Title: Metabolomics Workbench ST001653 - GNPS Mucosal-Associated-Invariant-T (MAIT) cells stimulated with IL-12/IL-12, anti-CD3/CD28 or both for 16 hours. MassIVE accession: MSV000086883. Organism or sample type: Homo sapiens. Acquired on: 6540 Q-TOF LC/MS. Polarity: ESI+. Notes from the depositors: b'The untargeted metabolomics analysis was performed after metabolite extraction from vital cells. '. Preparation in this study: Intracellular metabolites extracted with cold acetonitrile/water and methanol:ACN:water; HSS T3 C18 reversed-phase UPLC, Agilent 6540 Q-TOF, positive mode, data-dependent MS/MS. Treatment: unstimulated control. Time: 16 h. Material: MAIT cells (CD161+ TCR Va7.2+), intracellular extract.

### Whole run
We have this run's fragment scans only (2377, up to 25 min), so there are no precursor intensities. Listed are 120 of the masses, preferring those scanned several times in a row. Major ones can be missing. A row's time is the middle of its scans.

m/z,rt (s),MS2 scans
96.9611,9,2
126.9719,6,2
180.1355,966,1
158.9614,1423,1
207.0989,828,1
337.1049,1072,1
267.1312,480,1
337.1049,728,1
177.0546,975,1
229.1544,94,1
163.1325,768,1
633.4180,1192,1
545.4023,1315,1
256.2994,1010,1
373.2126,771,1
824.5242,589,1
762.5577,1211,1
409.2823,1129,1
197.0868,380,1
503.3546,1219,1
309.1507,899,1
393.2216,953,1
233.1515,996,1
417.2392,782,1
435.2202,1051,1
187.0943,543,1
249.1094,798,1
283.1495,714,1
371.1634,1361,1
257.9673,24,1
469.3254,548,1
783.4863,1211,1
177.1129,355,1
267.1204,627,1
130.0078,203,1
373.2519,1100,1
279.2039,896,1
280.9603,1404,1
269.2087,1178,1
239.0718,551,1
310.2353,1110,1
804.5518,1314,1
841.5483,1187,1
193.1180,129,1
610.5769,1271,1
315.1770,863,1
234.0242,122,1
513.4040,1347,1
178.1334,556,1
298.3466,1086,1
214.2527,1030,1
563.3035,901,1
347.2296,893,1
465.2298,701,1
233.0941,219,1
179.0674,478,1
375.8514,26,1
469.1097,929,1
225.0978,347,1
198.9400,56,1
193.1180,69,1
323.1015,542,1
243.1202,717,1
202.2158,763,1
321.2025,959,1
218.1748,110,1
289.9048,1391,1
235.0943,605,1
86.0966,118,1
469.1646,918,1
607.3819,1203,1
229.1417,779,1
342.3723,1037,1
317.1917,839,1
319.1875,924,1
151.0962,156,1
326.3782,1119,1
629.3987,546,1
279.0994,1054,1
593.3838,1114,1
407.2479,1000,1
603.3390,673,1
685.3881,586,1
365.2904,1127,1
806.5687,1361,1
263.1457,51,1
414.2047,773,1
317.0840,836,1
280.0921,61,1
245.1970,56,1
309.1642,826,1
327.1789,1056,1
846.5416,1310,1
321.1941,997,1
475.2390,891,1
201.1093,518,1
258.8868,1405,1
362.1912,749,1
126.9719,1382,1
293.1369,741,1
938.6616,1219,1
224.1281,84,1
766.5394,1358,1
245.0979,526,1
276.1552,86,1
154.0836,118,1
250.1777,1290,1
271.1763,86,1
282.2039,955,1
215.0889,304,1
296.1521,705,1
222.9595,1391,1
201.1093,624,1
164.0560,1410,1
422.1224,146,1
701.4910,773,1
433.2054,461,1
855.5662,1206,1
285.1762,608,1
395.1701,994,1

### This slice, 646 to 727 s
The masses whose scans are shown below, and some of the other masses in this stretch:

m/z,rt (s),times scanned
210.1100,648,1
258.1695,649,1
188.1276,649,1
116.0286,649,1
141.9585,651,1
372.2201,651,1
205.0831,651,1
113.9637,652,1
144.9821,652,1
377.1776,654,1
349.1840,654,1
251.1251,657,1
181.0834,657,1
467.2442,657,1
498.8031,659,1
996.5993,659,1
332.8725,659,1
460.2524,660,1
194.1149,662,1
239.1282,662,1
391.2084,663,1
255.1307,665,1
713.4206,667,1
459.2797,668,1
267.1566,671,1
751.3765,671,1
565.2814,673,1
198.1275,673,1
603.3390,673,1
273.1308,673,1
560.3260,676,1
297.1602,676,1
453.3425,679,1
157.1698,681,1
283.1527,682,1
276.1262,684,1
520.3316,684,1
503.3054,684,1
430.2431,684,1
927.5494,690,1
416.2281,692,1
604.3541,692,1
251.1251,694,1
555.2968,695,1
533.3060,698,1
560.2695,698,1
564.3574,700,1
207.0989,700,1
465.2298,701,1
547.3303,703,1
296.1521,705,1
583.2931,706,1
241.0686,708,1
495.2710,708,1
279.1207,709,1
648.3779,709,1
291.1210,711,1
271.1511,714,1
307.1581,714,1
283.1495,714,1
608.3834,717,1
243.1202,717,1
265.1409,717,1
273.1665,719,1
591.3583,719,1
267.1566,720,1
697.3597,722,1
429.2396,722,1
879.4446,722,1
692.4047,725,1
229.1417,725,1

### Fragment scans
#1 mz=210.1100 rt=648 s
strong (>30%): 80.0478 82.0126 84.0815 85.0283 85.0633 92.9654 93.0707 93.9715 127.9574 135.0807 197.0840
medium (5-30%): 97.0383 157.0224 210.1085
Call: Ion formula C9H17NNaO3+; adduct and structure open. This ion alone may not settle the call.

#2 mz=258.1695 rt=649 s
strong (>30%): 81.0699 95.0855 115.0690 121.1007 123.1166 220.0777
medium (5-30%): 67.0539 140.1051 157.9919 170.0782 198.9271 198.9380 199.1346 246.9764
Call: Ion formula C13H24NO4+; adduct and structure open.
Assigned peaks: 67.0539 C5H7+; 81.0699 C6H9+; 95.0855 C7H11+; 121.1007 C9H13+; 123.1166 C9H15+

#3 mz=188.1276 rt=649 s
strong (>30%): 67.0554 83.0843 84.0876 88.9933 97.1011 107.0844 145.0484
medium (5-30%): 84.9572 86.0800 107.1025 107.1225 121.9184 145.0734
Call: Tentative composition C9H18NO3+.

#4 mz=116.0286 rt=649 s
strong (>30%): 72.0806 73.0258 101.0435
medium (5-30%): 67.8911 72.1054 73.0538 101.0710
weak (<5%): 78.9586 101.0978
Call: Not annotated.

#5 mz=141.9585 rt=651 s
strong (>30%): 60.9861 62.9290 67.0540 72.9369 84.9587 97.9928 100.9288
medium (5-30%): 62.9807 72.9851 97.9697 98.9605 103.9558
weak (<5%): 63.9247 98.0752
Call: Likely inorganic or metal-containing ion.

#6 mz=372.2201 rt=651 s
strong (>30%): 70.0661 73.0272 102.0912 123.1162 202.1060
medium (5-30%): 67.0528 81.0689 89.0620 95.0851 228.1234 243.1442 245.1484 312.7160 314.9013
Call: Tentative composition C19H34NO4S+.
Possible structures for C19H33NO4S [M+H]+ (probability): CC1C(=O)CCCCCCCCCC2C1(N1CCOCC1)CS2(=O)=O: 0.10; none of these: 0.90
Assigned peaks: 70.0661 C4H8N+; 81.0689 C6H9+; 95.0851 C7H11+; 102.0912 C5H12NO+; 123.1162 C9H15+; 228.1234 C11H18NO4+

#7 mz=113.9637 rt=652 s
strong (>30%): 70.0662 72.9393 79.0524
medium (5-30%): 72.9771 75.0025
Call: Likely inorganic or metal-containing ion. This scan alone may not settle the call.

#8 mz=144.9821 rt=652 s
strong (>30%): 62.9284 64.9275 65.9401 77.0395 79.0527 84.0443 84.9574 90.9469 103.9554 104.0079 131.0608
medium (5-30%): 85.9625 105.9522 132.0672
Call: Likely inorganic or metal-containing ion.

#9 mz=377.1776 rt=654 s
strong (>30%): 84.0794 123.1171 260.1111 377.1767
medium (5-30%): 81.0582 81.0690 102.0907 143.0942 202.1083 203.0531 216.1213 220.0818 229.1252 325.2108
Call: By mass alone: 123.1171 C9H15+, 81.0690 C6H9+.

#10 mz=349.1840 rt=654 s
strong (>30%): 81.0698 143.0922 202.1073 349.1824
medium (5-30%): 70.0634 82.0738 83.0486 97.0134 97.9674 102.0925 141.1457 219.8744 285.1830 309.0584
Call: By mass alone: 143.0922 C5H11N4O+, 81.0698 C6H9+.

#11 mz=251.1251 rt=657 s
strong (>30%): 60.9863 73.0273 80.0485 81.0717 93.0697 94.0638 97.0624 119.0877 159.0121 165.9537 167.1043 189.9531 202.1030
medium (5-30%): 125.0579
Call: By mass alone: 93.0697 C7H9+, 80.0485 C5H6N+.

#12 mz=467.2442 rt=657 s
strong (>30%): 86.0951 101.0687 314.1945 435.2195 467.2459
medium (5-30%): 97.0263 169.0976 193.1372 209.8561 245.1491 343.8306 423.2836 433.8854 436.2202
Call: Losses from the precursor: CH4O to 435.2195.

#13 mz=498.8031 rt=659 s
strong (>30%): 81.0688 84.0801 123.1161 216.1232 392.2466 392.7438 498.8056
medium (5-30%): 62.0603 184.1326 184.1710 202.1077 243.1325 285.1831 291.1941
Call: By mass alone: 123.1161 C9H15+, 84.0801 C5H10N+, 62.0603 C2H8NO+. Commonly read as 84.0801 (lysine or pipecolate immonium), though other structures fit.

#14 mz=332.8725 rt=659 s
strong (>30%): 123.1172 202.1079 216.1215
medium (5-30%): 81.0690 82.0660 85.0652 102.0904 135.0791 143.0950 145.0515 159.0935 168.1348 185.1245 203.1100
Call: By mass alone: 123.1172 C9H15+, 85.0652 C5H9O+, 82.0660 C5H8N+, 81.0690 C6H9+.

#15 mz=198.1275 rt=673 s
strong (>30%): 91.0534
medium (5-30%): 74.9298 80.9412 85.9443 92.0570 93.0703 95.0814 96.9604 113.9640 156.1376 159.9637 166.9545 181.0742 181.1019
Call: Ion formula C14H16N+; adduct and structure open. Likely class: Benzene and substituted derivatives.
Assigned peaks: 91.0534 C7H7+; 93.0703 C7H9+; 181.1019 C14H13+

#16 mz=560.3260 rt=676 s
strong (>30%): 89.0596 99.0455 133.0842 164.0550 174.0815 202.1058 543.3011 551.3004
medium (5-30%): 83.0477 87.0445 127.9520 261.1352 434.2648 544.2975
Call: Losses from the precursor: NH3 to 543.3011. By mass alone: 89.0596 C4H9O2+, 87.0445 C4H7O2+. Commonly read as 89.0596 (polyethylene glycol unit), though other structures fit.

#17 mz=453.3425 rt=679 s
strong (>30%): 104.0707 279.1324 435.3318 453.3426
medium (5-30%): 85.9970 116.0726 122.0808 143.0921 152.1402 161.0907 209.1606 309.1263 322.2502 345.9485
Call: Candidate ion formulas, none certain: C24H45N4O4+ 0.11. Losses from the precursor: H2O to 435.3318. By mass alone: 143.0921 C5H11N4O+, 122.0808 C4H12NO3+, 104.0707 C4H10NO2+.

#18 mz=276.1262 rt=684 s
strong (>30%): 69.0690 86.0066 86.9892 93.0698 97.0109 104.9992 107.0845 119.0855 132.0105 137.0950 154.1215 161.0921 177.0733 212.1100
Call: Tentative composition C12H22NO4S+.
Possible structures for C12H21NO4S [M+H]+ (probability): 2-(7-carboxyheptyl)-1,3-thiazolidine-4-carboxylic acid, O=C(O)CCCCCCCC1NC(C(=O)O)CS1: 0.38; C=CCS(=O)(=O)NCC1(CC(=O)O)CCCCC1: 0.05; CCC1CC(CNS(=O)(=O)C2CC2)CC1C(=O)O: 0.03; none of these: 0.54
Assigned peaks: 69.0690 C5H9+; 86.0066 C3H4NS+; 86.9892 C3H3OS+; 93.0698 C7H9+; 97.0109 C5H5S+; 107.0845 C8H11+; 119.0855 C9H11+; 132.0105 C4H6NO2S+; 177.0733 C11H13S+; 212.1100 C11H18NOS+

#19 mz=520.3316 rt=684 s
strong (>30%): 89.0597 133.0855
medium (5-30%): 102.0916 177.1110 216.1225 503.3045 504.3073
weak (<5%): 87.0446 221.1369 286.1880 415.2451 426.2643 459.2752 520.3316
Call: Ion formula C22H50NO12+; adduct and structure open. Likely class: Organooxygen compounds.
Assigned peaks: 87.0446 C4H7O2+; 89.0597 C4H9O2+; 133.0855 C6H13O3+; 177.1110 C8H17O4+; 216.1225 C10H18NO4+; 221.1369 C10H21O5+; 503.3045 C22H47O12+; 520.3316 C22H50NO12+ precursor

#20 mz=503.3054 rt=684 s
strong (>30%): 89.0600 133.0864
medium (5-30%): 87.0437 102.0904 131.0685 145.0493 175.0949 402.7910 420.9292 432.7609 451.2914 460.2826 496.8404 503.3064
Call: [M+H]+ of C22H46O12, probably undecaethylene glycol, OCCOCCOCCOCCOCCOCCOCCOCCOCCOCCOCCO. Likely class: Organooxygen compounds.
Possible structures for C22H46O12 [M+H]+ (probability): undecaethylene glycol, OCCOCCOCCOCCOCCOCCOCCOCCOCCOCCOCCO: 0.85; none of these: 0.15
Assigned peaks: 87.0437 C4H7O2+; 89.0600 C4H9O2+; 133.0864 C6H13O3+; 145.0493 C6H9O4+; 503.3064 C22H47O12+ precursor

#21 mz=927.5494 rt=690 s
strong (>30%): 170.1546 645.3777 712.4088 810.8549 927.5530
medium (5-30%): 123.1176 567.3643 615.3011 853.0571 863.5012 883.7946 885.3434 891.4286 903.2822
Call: By mass alone: 170.1546 C10H20NO+, 123.1176 C9H15+.

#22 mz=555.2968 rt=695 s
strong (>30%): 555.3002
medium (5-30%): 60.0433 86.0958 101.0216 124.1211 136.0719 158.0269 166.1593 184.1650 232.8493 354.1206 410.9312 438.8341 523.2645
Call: By mass alone: 166.1593 C11H20N+, 86.0958 C5H12N+. Commonly read as 86.0958 (leucine or isoleucine immonium), though other structures fit.

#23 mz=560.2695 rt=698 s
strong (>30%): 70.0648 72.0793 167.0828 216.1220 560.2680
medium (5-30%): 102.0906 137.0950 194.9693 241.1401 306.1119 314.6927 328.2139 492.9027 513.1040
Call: By mass alone: 70.0648 C4H8N+. Commonly read as 70.0648 (proline immonium), though other structures fit.

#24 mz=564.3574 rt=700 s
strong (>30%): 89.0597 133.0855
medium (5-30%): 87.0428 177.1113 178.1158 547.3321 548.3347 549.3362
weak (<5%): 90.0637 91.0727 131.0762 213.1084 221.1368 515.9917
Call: Best structure, with high confidence: dodecaethylene glycol, OCCOCCOCCOCCOCCOCCOCCOCCOCCOCCOCCOCCO (C24H50O13, [M+NH4]+).
Possible structures for C24H50O13 [M+NH4]+ (probability): dodecaethylene glycol, OCCOCCOCCOCCOCCOCCOCCOCCOCCOCCOCCOCCO: 0.93; none of these: 0.07
Assigned peaks: 89.0597 C4H9O2+; 133.0855 C6H13O3+; 177.1113 C8H17O4+; 547.3321 C24H51O13+

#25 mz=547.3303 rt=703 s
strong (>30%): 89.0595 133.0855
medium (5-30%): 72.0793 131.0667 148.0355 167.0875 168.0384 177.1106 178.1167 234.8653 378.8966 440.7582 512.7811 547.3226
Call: Comes out with scan 24, and together they fit one molecule, C24H50O13, as [M+NH4]+ there and [M+H]+ here. [M+H]+ of C24H50O13, probably dodecaethylene glycol, OCCOCCOCCOCCOCCOCCOCCOCCOCCOCCOCCOCCO.
Possible structures for C24H50O13 [M+H]+ (probability): dodecaethylene glycol, OCCOCCOCCOCCOCCOCCOCCOCCOCCOCCOCCOCCO: 0.85; none of these: 0.15
Assigned peaks: 89.0595 C4H9O2+; 133.0855 C6H13O3+

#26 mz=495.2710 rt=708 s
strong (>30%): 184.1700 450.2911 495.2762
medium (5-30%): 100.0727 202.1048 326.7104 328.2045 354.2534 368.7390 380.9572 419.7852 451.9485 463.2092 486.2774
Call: Losses from the precursor: C2H8NO4P to 354.2534.

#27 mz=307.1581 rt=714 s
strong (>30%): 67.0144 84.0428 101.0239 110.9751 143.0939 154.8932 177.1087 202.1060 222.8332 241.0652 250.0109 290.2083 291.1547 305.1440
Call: By mass alone: 101.0239 C4H5O3+.

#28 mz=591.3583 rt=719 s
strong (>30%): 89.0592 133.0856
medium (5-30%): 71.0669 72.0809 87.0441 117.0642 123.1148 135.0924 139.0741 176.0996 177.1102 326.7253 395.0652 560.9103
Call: [M+H]+ of C26H54O14, probably HO-PEG13-OH, OCCOCCOCCOCCOCCOCCOCCOCCOCCOCCOCCOCCOCCO.

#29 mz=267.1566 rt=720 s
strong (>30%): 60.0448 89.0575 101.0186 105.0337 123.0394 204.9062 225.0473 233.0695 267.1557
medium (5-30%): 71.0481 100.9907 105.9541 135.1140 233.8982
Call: Losses from the precursor: C5H8O4 to 135.1140. By mass alone: 60.0448 C2H6NO+.

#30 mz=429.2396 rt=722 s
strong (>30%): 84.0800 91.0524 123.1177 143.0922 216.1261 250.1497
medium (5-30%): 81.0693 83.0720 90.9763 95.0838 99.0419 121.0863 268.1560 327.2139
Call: By mass alone: 143.0922 C5H11N4O+, 121.0863 C5H13O3+, 84.0800 C5H10N+, 81.0693 C6H9+. Commonly read as 84.0800 (lysine or pipecolate immonium), though other structures fit.

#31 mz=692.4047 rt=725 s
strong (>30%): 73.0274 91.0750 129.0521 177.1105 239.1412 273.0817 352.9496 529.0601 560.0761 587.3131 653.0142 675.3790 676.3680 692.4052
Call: Losses from the precursor: NH3 to 675.3790. By mass alone: 91.0750 C4H11O2+.

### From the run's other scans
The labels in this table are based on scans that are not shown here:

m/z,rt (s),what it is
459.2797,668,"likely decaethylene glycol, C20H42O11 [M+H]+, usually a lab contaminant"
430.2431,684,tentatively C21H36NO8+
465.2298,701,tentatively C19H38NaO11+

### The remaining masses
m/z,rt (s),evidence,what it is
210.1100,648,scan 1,probably C9H17NNaO3+
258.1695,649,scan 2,C13H24NO4+
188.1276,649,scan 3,tentatively C9H18NO3+
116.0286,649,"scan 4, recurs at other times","not assigned (perhaps background, or a peak's tail)"
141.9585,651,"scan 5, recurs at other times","probably an inorganic or metal-containing ion (perhaps background, or a peak's tail)"
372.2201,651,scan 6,tentatively C19H34NO4S+
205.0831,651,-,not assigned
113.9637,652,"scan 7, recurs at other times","probably an inorganic or metal-containing ion (perhaps background, or a peak's tail)"
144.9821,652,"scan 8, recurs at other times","probably an inorganic or metal-containing ion (perhaps background, or a peak's tail)"
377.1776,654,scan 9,not assigned
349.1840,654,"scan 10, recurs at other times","not assigned (perhaps background, or a peak's tail)"
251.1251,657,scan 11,not assigned
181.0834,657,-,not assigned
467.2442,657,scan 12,not assigned
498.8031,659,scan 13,not assigned
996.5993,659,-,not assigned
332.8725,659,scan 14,not assigned
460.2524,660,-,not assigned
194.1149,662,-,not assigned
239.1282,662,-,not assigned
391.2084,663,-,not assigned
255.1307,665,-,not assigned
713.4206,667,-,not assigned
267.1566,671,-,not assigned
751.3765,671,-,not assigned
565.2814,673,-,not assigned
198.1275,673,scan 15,C14H16N+
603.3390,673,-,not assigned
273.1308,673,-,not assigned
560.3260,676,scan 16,not assigned
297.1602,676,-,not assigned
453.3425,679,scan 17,not assigned
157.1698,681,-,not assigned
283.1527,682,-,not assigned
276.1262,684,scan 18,tentatively C12H22NO4S+
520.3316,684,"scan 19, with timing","probably [M+NH4]+ of the molecule that gives 503.3054 (likely undecaethylene glycol), usually a lab contaminant"
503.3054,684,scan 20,"likely undecaethylene glycol, C22H46O12 [M+H]+, usually a lab contaminant"
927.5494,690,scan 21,not assigned
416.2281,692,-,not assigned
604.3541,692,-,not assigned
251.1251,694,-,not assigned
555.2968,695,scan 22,not assigned
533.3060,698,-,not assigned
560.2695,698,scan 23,not assigned
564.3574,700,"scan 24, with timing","probably [M+NH4]+ of the molecule that gives 547.3303 (likely dodecaethylene glycol), usually a lab contaminant"
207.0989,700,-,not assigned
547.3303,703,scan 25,"likely dodecaethylene glycol, C24H50O13 [M+H]+, usually a lab contaminant"
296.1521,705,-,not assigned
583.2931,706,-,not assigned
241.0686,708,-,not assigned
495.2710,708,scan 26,not assigned
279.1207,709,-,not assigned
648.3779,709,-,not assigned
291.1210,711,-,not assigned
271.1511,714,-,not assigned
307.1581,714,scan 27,not assigned
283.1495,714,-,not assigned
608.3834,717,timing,"probably [M+NH4]+ of the molecule that gives 591.3583 (likely HO-PEG13-OH), usually a lab contaminant"
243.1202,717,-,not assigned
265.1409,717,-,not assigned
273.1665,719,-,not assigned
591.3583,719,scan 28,"likely HO-PEG13-OH, C26H54O14 [M+H]+, usually a lab contaminant"
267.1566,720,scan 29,not assigned
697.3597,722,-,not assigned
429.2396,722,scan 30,not assigned
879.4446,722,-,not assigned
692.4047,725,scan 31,not assigned
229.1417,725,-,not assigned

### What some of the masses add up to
- At 684 s, 2 masses probably come from one molecule, likely undecaethylene glycol (C22H46O12), usually a lab contaminant: 503.3054 [M+H]+ and 520.3316 [M+NH4]+.
- At 703 s, 2 masses probably come from one molecule, likely dodecaethylene glycol (C24H50O13), usually a lab contaminant: 547.3303 [M+H]+ and 564.3574 [M+NH4]+.
- At 719 s, 2 masses probably come from one molecule, likely HO-PEG13-OH (C26H54O14), usually a lab contaminant: 591.3583 [M+H]+ and 608.3834 [M+NH4]+.